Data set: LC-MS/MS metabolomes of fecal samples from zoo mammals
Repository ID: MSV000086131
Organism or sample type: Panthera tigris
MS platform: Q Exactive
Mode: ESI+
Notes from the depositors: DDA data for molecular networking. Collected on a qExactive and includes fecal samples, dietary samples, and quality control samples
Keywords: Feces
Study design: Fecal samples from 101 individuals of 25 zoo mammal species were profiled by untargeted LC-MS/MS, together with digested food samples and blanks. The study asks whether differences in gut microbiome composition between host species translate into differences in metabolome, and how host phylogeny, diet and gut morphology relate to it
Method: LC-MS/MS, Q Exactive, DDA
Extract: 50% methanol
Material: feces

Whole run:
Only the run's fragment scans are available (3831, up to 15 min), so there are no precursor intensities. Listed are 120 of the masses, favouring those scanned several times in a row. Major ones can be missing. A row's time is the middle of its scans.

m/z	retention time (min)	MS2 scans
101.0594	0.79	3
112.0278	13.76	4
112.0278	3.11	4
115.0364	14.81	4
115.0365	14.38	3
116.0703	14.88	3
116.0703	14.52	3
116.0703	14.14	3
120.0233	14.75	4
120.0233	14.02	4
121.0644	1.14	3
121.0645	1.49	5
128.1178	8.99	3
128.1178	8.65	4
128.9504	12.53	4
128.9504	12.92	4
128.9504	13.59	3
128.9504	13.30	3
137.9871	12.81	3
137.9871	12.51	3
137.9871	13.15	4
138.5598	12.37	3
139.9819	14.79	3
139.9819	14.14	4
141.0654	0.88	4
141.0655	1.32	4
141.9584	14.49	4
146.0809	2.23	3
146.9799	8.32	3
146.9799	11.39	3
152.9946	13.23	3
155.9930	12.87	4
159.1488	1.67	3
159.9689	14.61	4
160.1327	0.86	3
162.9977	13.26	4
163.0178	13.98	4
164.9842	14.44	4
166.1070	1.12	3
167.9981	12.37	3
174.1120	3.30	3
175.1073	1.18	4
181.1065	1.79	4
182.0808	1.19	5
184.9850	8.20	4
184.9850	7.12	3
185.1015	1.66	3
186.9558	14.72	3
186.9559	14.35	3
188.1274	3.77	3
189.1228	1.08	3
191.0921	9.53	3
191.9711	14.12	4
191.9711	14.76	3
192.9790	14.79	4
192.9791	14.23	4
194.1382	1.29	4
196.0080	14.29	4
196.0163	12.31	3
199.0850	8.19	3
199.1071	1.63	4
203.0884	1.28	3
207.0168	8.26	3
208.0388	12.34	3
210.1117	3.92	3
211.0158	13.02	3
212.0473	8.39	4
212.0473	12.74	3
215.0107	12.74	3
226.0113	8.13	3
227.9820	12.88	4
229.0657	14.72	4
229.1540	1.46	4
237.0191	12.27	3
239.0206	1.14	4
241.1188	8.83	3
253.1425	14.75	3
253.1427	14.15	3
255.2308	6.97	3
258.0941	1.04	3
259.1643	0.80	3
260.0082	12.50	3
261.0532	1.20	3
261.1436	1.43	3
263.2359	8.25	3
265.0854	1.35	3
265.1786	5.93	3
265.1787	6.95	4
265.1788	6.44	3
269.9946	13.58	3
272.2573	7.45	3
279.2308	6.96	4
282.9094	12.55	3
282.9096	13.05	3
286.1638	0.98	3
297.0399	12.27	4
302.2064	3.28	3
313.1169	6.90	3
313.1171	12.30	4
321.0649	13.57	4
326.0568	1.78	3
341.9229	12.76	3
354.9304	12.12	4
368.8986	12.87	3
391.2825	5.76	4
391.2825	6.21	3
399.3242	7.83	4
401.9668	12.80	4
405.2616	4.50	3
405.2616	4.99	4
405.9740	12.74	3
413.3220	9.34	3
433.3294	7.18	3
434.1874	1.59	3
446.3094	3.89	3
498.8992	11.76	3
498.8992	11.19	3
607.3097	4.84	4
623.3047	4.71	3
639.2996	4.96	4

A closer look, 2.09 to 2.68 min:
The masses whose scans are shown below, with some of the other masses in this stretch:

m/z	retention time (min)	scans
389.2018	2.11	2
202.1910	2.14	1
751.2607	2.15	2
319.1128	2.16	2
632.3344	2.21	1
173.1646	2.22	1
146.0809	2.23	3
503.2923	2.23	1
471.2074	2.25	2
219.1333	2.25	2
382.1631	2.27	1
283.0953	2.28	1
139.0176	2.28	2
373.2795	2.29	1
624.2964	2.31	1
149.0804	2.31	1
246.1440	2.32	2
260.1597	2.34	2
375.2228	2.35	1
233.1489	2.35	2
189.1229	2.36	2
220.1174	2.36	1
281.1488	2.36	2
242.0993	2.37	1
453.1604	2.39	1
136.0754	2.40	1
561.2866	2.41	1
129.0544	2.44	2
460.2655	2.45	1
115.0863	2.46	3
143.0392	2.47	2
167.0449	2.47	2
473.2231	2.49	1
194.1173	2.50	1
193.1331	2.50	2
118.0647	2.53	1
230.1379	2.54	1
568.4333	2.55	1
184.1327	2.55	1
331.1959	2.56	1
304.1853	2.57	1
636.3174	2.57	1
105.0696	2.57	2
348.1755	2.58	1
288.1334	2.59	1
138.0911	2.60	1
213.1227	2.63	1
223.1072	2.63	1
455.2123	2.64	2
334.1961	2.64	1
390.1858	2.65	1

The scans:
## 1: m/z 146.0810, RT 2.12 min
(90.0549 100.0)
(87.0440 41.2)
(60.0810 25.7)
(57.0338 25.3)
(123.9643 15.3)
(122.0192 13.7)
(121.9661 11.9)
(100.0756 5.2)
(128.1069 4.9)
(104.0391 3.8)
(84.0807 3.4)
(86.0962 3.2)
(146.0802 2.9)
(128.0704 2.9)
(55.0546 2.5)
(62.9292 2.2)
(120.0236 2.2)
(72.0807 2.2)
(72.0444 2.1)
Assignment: [M+H]+ of C6H11NO3; best candidate, uncertain: N-Propionylalanine, CCC(=O)NC(C)C(=O)O. Confidence 0.64.
Assigned peaks: m/z 57.0338 C3H5O+ (loss of C3H7NO2) | m/z 60.0810 C3H10N+ (loss of C3H2O3) | m/z 87.0440 C4H7O2+ (loss of C2H5NO) | m/z 90.0549 C3H8NO2+ (loss of C3H4O) | m/z 100.0756 C5H10NO+ (loss of CH2O2) | m/z 146.0802 C6H12NO3+ precursor
Structure candidates for C6H11NO3 [M+H]+, most likely first: N-Propionylalanine, CCC(=O)NC(C)C(=O)O, p=0.64 | other, p=0.36

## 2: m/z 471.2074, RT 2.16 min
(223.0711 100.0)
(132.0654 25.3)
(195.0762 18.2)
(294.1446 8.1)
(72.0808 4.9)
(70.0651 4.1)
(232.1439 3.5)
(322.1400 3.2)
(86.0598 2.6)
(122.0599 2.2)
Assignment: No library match. Formula candidates: C20H31N4O9+, score 0.17. Small ions: 132.0654 C5H10NO3+.

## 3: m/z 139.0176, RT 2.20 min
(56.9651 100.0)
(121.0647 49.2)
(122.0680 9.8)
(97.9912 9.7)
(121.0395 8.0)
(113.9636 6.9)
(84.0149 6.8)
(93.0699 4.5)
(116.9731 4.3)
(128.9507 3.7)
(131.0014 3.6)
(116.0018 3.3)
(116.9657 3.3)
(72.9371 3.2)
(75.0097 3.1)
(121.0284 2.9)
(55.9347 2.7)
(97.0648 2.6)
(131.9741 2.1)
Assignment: Reads as calcium adduct ion (CaC4H7N2O+). Confidence 0.92.

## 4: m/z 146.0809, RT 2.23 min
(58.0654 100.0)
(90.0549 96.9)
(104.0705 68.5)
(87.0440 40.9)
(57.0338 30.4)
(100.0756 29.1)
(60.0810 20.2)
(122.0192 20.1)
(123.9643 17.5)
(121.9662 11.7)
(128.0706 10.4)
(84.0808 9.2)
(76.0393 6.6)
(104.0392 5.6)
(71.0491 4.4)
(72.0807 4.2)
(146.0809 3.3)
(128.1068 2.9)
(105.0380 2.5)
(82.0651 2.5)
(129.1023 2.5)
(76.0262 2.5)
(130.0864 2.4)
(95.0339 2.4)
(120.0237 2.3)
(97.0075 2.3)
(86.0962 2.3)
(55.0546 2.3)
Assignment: [M+H]+ of C6H11NO3; best candidate, uncertain: N-Propionylalanine, CCC(=O)NC(C)C(=O)O. Confidence 0.59.
Assigned peaks: m/z 57.0338 C3H5O+ (loss of C3H7NO2) | m/z 58.0654 C3H8N+ (loss of C3H4O3) | m/z 60.0810 C3H10N+ (loss of C3H2O3) | m/z 71.0491 C4H7O+ (loss of C2H5NO2) | m/z 72.0807 C4H10N+ (loss of C2H2O3) | m/z 76.0393 C2H6NO2+ (loss of C4H6O) | m/z 84.0808 C5H10N+ (loss of CH2O3) | m/z 87.0440 C4H7O2+ (loss of C2H5NO) | m/z 90.0549 C3H8NO2+ (loss of C3H4O) | m/z 100.0756 C5H10NO+ (loss of CH2O2) | m/z 104.0705 C4H10NO2+ (loss of C2H2O) | m/z 128.0706 C6H10NO2+ (loss of H2O) | m/z 146.0809 C6H12NO3+ precursor
Structure candidates for C6H11NO3 [M+H]+, most likely first: N-Propionylalanine, CCC(=O)NC(C)C(=O)O, p=0.59 | other, p=0.41

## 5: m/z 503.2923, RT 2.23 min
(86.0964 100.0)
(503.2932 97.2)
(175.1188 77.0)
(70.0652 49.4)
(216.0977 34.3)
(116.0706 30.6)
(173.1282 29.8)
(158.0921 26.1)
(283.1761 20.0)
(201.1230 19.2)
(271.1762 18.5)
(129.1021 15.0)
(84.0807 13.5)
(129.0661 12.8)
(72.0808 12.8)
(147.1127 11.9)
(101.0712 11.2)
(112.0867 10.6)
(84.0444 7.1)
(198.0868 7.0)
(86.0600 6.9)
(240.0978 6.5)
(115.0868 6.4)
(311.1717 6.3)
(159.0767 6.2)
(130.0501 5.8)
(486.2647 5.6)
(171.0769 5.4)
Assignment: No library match. Formula candidates: C20H39N8O7+, score 0.23. Small ions: 173.1282 C8H17N2O2+, 171.0769 C7H11N2O3+, 159.0767 C6H11N2O3+, 158.0921 C6H12N3O2+, 147.1127 C6H15N2O2+, 130.0501 C5H8NO3+, 129.1021 C6H13N2O+, 129.0661 C5H9N2O2+, 116.0706 C5H10NO2+, 115.0868 C5H11N2O+, 112.0867 C5H10N3+, 101.0712 C4H9N2O+, 86.0964 C5H12N+, 86.0600 C4H8NO+, 84.0807 C5H10N+, 84.0444 C4H6NO+, 72.0808 C4H10N+, 70.0652 C4H8N+. Commonly read as 86.0964 (leucine or isoleucine immonium), 70.0652 (proline immonium), though other structures fit.

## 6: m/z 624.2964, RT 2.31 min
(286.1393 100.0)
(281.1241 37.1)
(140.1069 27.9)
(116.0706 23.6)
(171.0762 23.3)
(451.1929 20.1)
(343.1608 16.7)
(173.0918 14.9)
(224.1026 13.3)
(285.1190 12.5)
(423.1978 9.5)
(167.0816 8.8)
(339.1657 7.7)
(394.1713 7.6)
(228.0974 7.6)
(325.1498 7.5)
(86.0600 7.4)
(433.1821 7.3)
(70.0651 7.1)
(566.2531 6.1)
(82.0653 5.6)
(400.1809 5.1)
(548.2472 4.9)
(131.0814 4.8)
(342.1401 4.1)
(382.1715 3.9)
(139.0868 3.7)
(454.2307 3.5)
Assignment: Tentative composition C27H42N7O10+. The call may need more than this one scan. Confidence 0.59.
Assigned peaks: m/z 70.0651 C4H8N+ | m/z 82.0653 C5H8N+ | m/z 86.0600 C4H8NO+ | m/z 116.0706 C5H10NO2+ | m/z 131.0814 C5H11N2O2+ | m/z 140.1069 C8H14NO+ | m/z 167.0816 C8H11N2O2+ | m/z 171.0762 C7H11N2O3+ | m/z 173.0918 C7H13N2O3+ | m/z 224.1026 C10H14N3O3+ | m/z 228.0974 C9H14N3O4+ | m/z 281.1241 C12H17N4O4+ | m/z 285.1190 C11H17N4O5+ | m/z 286.1393 C12H20N3O5+ | m/z 451.1929 C19H27N6O7+ | m/z 548.2472 C24H34N7O8+ (loss of C3H8O2)

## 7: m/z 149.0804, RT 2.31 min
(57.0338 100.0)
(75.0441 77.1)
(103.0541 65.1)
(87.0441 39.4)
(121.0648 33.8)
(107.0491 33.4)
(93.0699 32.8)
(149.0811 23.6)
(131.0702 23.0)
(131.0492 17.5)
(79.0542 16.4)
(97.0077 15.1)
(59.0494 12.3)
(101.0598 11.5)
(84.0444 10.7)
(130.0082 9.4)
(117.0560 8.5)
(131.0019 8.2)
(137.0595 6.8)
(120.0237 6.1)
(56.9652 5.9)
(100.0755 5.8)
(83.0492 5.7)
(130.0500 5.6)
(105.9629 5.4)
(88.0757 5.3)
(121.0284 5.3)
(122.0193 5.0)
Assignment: Tentative composition C6H13O4+. Confidence 0.78.
Assigned peaks: m/z 57.0338 C3H5O+ (loss of C3H8O3) | m/z 59.0494 C3H7O+ (loss of C3H6O3) | m/z 75.0441 C3H7O2+ (loss of C3H6O2) | m/z 83.0492 C5H7O+ | m/z 87.0441 C4H7O2+ (loss of C2H6O2) | m/z 101.0598 C5H9O2+ (loss of CH4O2) | m/z 131.0702 C6H11O3+ (loss of H2O) | m/z 149.0811 C6H13O4+ precursor

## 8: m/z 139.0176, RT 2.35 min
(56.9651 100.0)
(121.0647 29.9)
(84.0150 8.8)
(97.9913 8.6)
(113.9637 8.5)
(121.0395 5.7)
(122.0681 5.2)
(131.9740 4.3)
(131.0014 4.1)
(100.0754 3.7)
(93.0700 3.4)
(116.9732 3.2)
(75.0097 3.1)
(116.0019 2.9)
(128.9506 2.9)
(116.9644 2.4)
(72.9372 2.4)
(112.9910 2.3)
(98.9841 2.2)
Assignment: Reads as calcium adduct ion (CaC4H7N2O+). Confidence 0.92.

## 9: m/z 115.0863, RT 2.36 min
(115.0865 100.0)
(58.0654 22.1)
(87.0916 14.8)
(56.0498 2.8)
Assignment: [M+H]+ of C5H10N2O; best candidate, uncertain: 1,3-Dimethyl-2-imidazolidinone, CN1CCN(C)C1=O. Confidence 0.68.
Assigned peaks: m/z 56.0498 C3H6N+ (loss of C2H5NO) | m/z 58.0654 C3H8N+ (loss of C2H3NO) | m/z 87.0916 C4H11N2+ (loss of CO) | m/z 115.0865 C5H11N2O+ precursor
Structure candidates for C5H10N2O [M+H]+, most likely first: 1,3-Dimethyl-2-imidazolidinone, CN1CCN(C)C1=O, p=0.68 | 1-methylpiperazin-2-one, CN1CCNCC1=O, p=0.07 | other, p=0.25

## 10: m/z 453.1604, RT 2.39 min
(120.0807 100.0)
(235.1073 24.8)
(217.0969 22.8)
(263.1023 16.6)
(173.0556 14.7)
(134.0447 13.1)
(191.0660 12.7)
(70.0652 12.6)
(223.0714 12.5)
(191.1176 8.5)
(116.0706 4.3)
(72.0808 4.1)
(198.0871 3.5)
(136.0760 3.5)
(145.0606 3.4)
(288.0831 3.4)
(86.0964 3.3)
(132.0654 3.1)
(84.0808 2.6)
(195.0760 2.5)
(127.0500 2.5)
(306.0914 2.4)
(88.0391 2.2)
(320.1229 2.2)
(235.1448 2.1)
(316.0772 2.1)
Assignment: C19H25N4O9+; most likely C19H24N4O9 as [M+H]+. No structure assigned. Confidence 0.82.
Assigned peaks: m/z 70.0652 C4H8N+ | m/z 72.0808 C4H10N+ | m/z 116.0706 C5H10NO2+ | m/z 120.0807 C8H10N+ | m/z 134.0447 C4H8NO4+ | m/z 173.0556 C6H9N2O4+ | m/z 191.0660 C6H11N2O5+ | m/z 191.1176 C11H15N2O+ | m/z 217.0969 C12H13N2O2+ | m/z 223.0714 C10H11N2O4+ | m/z 235.1073 C12H15N2O3+ | m/z 263.1023 C13H15N2O4+
Structure candidates for C19H24N4O9 [M+H]+, most likely first: NC(Cc1ccccc1)C(=O)NC(CC(=O)O)C(=O)NCC(=O)NC(CC(=O)O)C(=O)O (in silico), p=0.07 | NC(Cc1ccccc1)C(=O)NC(CC(=O)O)C(=O)NC(CC(=O)O)C(=O)NCC(=O)O (in silico), p=0.04 | other, p=0.89

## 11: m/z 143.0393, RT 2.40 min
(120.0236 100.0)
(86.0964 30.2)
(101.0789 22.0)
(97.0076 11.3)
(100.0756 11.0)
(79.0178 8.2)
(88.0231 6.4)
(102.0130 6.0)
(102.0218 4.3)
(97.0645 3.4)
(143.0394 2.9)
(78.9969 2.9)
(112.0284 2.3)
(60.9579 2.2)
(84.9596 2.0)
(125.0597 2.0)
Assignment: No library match. No formula scored well.

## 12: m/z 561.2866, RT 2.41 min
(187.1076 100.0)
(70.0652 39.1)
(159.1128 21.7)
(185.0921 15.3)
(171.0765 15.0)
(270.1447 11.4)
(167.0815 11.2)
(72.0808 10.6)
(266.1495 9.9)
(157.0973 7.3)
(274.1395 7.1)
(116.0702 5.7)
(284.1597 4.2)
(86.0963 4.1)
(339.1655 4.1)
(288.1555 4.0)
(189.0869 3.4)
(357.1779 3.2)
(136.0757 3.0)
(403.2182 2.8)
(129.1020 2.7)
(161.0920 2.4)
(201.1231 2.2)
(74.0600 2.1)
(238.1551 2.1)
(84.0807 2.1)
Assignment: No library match. Formula candidates: C26H42N4NaO8+, score 0.12. Small ions: 171.0765 C7H11N2O3+, 167.0815 C8H11N2O2+, 159.1128 C7H15N2O2+, 157.0973 C7H13N2O2+, 116.0702 C5H10NO2+, 72.0808 C4H10N+, 70.0652 C4H8N+. Commonly read as 70.0652 (proline immonium), though other structures fit.

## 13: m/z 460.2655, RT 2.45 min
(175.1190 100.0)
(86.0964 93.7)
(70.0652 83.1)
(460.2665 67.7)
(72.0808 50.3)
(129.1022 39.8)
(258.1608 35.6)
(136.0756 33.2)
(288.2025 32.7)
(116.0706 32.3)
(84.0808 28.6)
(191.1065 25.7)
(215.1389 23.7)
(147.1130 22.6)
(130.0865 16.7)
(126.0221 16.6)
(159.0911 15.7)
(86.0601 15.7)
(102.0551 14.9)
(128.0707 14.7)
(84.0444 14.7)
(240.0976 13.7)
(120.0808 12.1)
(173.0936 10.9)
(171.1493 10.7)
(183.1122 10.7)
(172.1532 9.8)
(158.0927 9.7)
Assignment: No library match. Formula candidates: C22H34N7O4+, score 0.10. Small ions: 171.1493 C9H19N2O+, 159.0911 C10H11N2+, 158.0927 C6H12N3O2+, 147.1130 C6H15N2O2+, 136.0756 C8H10NO+, 130.0865 C6H12NO2+, 129.1022 C6H13N2O+, 128.0707 C6H10NO2+, 120.0808 C8H10N+, 116.0706 C5H10NO2+, 102.0551 C4H8NO2+, 86.0964 C5H12N+, 86.0601 C4H8NO+, 84.0808 C5H10N+, 84.0444 C4H6NO+, 72.0808 C4H10N+, 70.0652 C4H8N+. Commonly read as 159.0911 (tryptophan immonium), 136.0756 (tyrosine immonium), 86.0964 (leucine or isoleucine immonium), though other structures fit.

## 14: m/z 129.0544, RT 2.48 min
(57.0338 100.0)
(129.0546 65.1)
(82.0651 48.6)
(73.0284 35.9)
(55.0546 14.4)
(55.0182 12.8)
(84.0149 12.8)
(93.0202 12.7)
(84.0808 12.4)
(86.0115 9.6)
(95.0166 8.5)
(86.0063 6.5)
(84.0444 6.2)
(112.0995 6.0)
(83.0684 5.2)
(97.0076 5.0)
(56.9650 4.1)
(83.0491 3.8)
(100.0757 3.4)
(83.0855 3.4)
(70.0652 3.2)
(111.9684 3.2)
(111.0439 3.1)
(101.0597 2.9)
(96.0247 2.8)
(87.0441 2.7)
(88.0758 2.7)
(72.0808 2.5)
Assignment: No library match. No formula scored well. Mass differences fit C2H2O3 to 55.0546. Small ions: 84.0444 C4H6NO+, 73.0284 C3H5O2+, 57.0338 C3H5O+, 55.0546 C4H7+, 55.0182 C3H3O+.

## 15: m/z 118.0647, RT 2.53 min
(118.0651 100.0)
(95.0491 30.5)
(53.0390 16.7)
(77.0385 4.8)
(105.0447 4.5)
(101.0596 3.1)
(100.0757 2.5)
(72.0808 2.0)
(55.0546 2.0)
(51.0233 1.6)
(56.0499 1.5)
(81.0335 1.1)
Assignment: Composition C8H8N+; not identified further.

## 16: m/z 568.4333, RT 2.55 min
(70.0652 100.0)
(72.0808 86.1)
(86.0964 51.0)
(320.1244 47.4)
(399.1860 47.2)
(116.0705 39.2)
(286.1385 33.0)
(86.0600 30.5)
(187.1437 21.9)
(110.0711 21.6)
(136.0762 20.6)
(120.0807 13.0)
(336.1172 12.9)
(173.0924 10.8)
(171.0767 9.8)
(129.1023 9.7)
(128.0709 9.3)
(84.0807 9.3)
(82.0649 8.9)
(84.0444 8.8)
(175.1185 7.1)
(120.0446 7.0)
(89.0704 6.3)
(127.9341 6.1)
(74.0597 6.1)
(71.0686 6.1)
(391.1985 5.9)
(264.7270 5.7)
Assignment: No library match. No formula scored well. Small ions: 173.0924 C7H13N2O3+, 171.0767 C7H11N2O3+, 136.0762 C8H10NO+, 129.1023 C6H13N2O+, 128.0709 C6H10NO2+, 120.0807 C8H10N+, 116.0705 C5H10NO2+, 110.0711 C5H8N3+, 89.0704 C3H9N2O+, 86.0964 C5H12N+, 86.0600 C4H8NO+, 84.0807 C5H10N+, 84.0444 C4H6NO+, 82.0649 C5H8N+, 74.0597 C3H8NO+, 72.0808 C4H10N+, 70.0652 C4H8N+. Commonly read as 136.0762 (tyrosine immonium), 110.0711 (histidine immonium), 86.0964 (leucine or isoleucine immonium), though other structures fit.

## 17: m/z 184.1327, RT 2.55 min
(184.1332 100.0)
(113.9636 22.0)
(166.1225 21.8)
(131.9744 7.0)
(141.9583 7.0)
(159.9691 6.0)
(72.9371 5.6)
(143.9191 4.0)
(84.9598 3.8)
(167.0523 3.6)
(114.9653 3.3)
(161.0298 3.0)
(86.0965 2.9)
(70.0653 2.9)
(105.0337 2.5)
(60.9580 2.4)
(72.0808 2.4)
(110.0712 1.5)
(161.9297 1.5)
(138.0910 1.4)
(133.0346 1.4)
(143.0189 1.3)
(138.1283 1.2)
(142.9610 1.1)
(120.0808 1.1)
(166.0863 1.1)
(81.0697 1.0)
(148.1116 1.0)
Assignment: Composition C10H18NO2+; not identified further.

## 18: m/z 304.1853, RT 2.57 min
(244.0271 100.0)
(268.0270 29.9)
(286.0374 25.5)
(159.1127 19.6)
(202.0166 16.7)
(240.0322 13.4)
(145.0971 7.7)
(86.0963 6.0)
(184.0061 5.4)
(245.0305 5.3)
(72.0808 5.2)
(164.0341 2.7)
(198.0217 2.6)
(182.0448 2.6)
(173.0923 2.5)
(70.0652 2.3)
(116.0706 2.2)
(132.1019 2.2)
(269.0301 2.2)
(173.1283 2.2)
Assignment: Tentative composition C13H26N3O5+. This scan alone may not settle the call. Much of the strong signal is not assigned to this ion.

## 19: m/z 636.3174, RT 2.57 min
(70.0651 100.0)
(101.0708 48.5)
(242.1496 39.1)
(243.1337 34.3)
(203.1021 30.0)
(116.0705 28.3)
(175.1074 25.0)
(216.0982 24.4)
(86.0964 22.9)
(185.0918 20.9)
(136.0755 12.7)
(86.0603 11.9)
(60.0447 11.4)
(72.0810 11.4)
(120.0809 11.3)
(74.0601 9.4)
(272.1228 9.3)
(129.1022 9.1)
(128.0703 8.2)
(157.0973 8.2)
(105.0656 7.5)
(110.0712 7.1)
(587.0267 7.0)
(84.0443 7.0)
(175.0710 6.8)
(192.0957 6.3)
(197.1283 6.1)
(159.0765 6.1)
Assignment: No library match. No formula scored well. Small ions: 159.0765 C6H11N2O3+, 157.0973 C7H13N2O2+, 136.0755 C8H10NO+, 129.1022 C6H13N2O+, 128.0703 C6H10NO2+, 120.0809 C8H10N+, 116.0705 C5H10NO2+, 110.0712 C5H8N3+, 105.0656 C3H9N2O2+, 101.0708 C4H9N2O+, 86.0964 C5H12N+, 86.0603 C4H8NO+, 84.0443 C4H6NO+, 74.0601 C3H8NO+, 72.0810 C4H10N+, 70.0651 C4H8N+, 60.0447 C2H6NO+. Commonly read as 86.0964 (leucine or isoleucine immonium), 70.0651 (proline immonium), though other structures fit.

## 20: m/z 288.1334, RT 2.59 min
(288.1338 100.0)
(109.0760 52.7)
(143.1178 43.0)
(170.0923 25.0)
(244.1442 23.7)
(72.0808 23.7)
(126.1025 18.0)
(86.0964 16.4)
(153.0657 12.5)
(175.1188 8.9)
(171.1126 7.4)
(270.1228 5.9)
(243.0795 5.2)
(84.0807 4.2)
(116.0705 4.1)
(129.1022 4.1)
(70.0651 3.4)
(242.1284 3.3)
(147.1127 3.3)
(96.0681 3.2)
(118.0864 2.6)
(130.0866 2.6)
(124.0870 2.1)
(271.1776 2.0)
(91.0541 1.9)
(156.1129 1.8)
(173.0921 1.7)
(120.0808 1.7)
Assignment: Tentative composition C15H18N3O3+. This scan alone may not settle the call. Confidence 0.60.
Assigned peaks: m/z 70.0651 C4H8N+ | m/z 72.0808 C4H10N+ | m/z 84.0807 C5H10N+ | m/z 86.0964 C5H12N+ | m/z 109.0760 C6H9N2+ | m/z 116.0705 C5H10NO2+ | m/z 118.0864 C5H12NO2+ | m/z 126.1025 C6H12N3+ | m/z 129.1022 C6H13N2O+ | m/z 130.0866 C6H12NO2+ | m/z 153.0657 C7H9N2O2+ | m/z 170.0923 C7H12N3O2+ | m/z 242.1284 C14H16N3O+ (loss of CH2O2) | m/z 244.1442 C14H18N3O+ (loss of CO2) | m/z 270.1228 C15H16N3O2+ (loss of H2O) | m/z 288.1338 C15H18N3O3+ precursor

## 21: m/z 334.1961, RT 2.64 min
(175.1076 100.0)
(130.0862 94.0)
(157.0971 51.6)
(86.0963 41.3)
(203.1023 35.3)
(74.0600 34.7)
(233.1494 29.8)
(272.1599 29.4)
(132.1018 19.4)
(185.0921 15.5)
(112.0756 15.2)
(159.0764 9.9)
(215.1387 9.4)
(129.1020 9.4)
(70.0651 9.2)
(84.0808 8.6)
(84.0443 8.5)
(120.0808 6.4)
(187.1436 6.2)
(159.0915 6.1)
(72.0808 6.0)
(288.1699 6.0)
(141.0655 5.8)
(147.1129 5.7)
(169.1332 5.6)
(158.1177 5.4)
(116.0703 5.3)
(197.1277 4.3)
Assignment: Tentatively Thr-Thr-Leu, CC(C)CC(NC(=O)C(NC(=O)C(N)C(C)O)C(C)O)C(=O)O or a related isomer (C14H27N3O6, [M+H]+). Confidence 0.50.
Assigned peaks: m/z 70.0651 C4H8N+ | m/z 72.0808 C4H10N+ | m/z 74.0600 C3H8NO+ | m/z 84.0443 C4H6NO+ | m/z 84.0808 C5H10N+ | m/z 86.0963 C5H12N+ | m/z 112.0756 C6H10NO+ | m/z 116.0703 C5H10NO2+ | m/z 120.0808 C8H10N+ | m/z 129.1020 C6H13N2O+ | m/z 130.0862 C6H12NO2+ | m/z 132.1018 C6H14NO2+ | m/z 141.0655 C6H9N2O2+ | m/z 147.1129 C6H15N2O2+ | m/z 157.0971 C7H13N2O2+ | m/z 158.1177 C8H16NO2+ | m/z 159.0764 C6H11N2O3+ | m/z 159.0915 C10H11N2+ | m/z 169.1332 C9H17N2O+ | m/z 175.1076 C7H15N2O3+ | m/z 185.0921 C8H13N2O3+ | m/z 187.1436 C9H19N2O2+ | m/z 197.1277 C10H17N2O2+ | m/z 203.1023 C8H15N2O4+ | m/z 215.1387 C10H19N2O3+ | m/z 233.1494 C10H21N2O4+ | m/z 272.1599 C12H22N3O4+ (loss of C2H6O2)
Structure candidates for C14H27N3O6 [M+H]+, most likely first: Thr-Thr-Leu, CC(C)CC(NC(=O)C(NC(=O)C(N)C(C)O)C(C)O)C(=O)O, p=0.18 | Thr-Thr-Ile, CCC(C)C(NC(=O)C(NC(=O)C(N)C(C)O)C(C)O)C(=O)O, p=0.07 | other, p=0.75

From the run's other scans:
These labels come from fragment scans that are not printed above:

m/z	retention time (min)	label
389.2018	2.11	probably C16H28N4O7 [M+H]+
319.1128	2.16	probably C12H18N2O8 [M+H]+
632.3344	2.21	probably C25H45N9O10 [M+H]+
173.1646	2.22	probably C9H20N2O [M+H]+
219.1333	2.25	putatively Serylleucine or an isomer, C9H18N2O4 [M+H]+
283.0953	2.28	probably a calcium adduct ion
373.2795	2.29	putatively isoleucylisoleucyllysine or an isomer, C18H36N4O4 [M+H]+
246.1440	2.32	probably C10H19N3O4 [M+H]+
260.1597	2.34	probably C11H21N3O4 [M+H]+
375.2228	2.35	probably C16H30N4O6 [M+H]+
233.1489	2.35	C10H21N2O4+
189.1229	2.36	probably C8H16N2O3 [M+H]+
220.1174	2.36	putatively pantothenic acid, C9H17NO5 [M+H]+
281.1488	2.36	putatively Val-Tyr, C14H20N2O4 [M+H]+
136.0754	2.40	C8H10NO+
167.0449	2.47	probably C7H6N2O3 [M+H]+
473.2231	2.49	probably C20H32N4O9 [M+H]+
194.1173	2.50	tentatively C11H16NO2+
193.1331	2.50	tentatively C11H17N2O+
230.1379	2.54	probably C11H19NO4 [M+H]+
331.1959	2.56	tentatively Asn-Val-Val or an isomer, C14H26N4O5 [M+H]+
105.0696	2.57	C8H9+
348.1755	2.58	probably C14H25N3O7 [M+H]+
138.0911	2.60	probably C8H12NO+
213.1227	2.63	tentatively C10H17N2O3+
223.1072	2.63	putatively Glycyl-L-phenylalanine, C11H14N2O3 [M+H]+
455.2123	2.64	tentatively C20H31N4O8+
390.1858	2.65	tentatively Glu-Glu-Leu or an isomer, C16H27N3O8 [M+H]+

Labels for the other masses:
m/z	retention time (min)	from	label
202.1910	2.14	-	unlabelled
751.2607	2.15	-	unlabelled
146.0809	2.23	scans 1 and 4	tentatively N-Propionylalanine, C6H11NO3 [M+H]+
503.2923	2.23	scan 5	unlabelled
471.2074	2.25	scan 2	unlabelled
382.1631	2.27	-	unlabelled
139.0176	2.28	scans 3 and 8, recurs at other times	probably a calcium adduct ion (perhaps background, or a peak's tail)
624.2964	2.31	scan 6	tentatively C27H42N7O10+
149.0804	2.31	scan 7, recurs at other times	tentatively C6H13O4+ (perhaps background, or a peak's tail)
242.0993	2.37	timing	probably [M+Na]+ of the molecule that gives 220.1174 (putatively pantothenic acid)
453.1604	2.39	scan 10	probably C19H24N4O9 [M+H]+
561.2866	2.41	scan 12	unlabelled
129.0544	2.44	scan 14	unlabelled
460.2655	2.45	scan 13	unlabelled
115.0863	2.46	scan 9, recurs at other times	tentatively 1,3-Dimethyl-2-imidazolidinone, C5H10N2O [M+H]+ (perhaps background, or a peak's tail)
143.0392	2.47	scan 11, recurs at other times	unlabelled (perhaps background, or a peak's tail)
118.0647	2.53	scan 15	probably C8H8N+
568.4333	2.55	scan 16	unlabelled
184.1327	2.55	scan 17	probably C10H18NO2+
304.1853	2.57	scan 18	tentatively C13H26N3O5+ (the spectrum may be mixed)
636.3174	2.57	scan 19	unlabelled
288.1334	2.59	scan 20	tentatively C15H18N3O3+
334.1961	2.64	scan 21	tentatively Thr-Thr-Leu or an isomer, C14H27N3O6 [M+H]+

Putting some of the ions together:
- At 2.36 min, 2 masses probably come from one molecule, putatively pantothenic acid (C9H17NO5): 220.1174 [M+H]+ and 242.0993 [M+Na]+.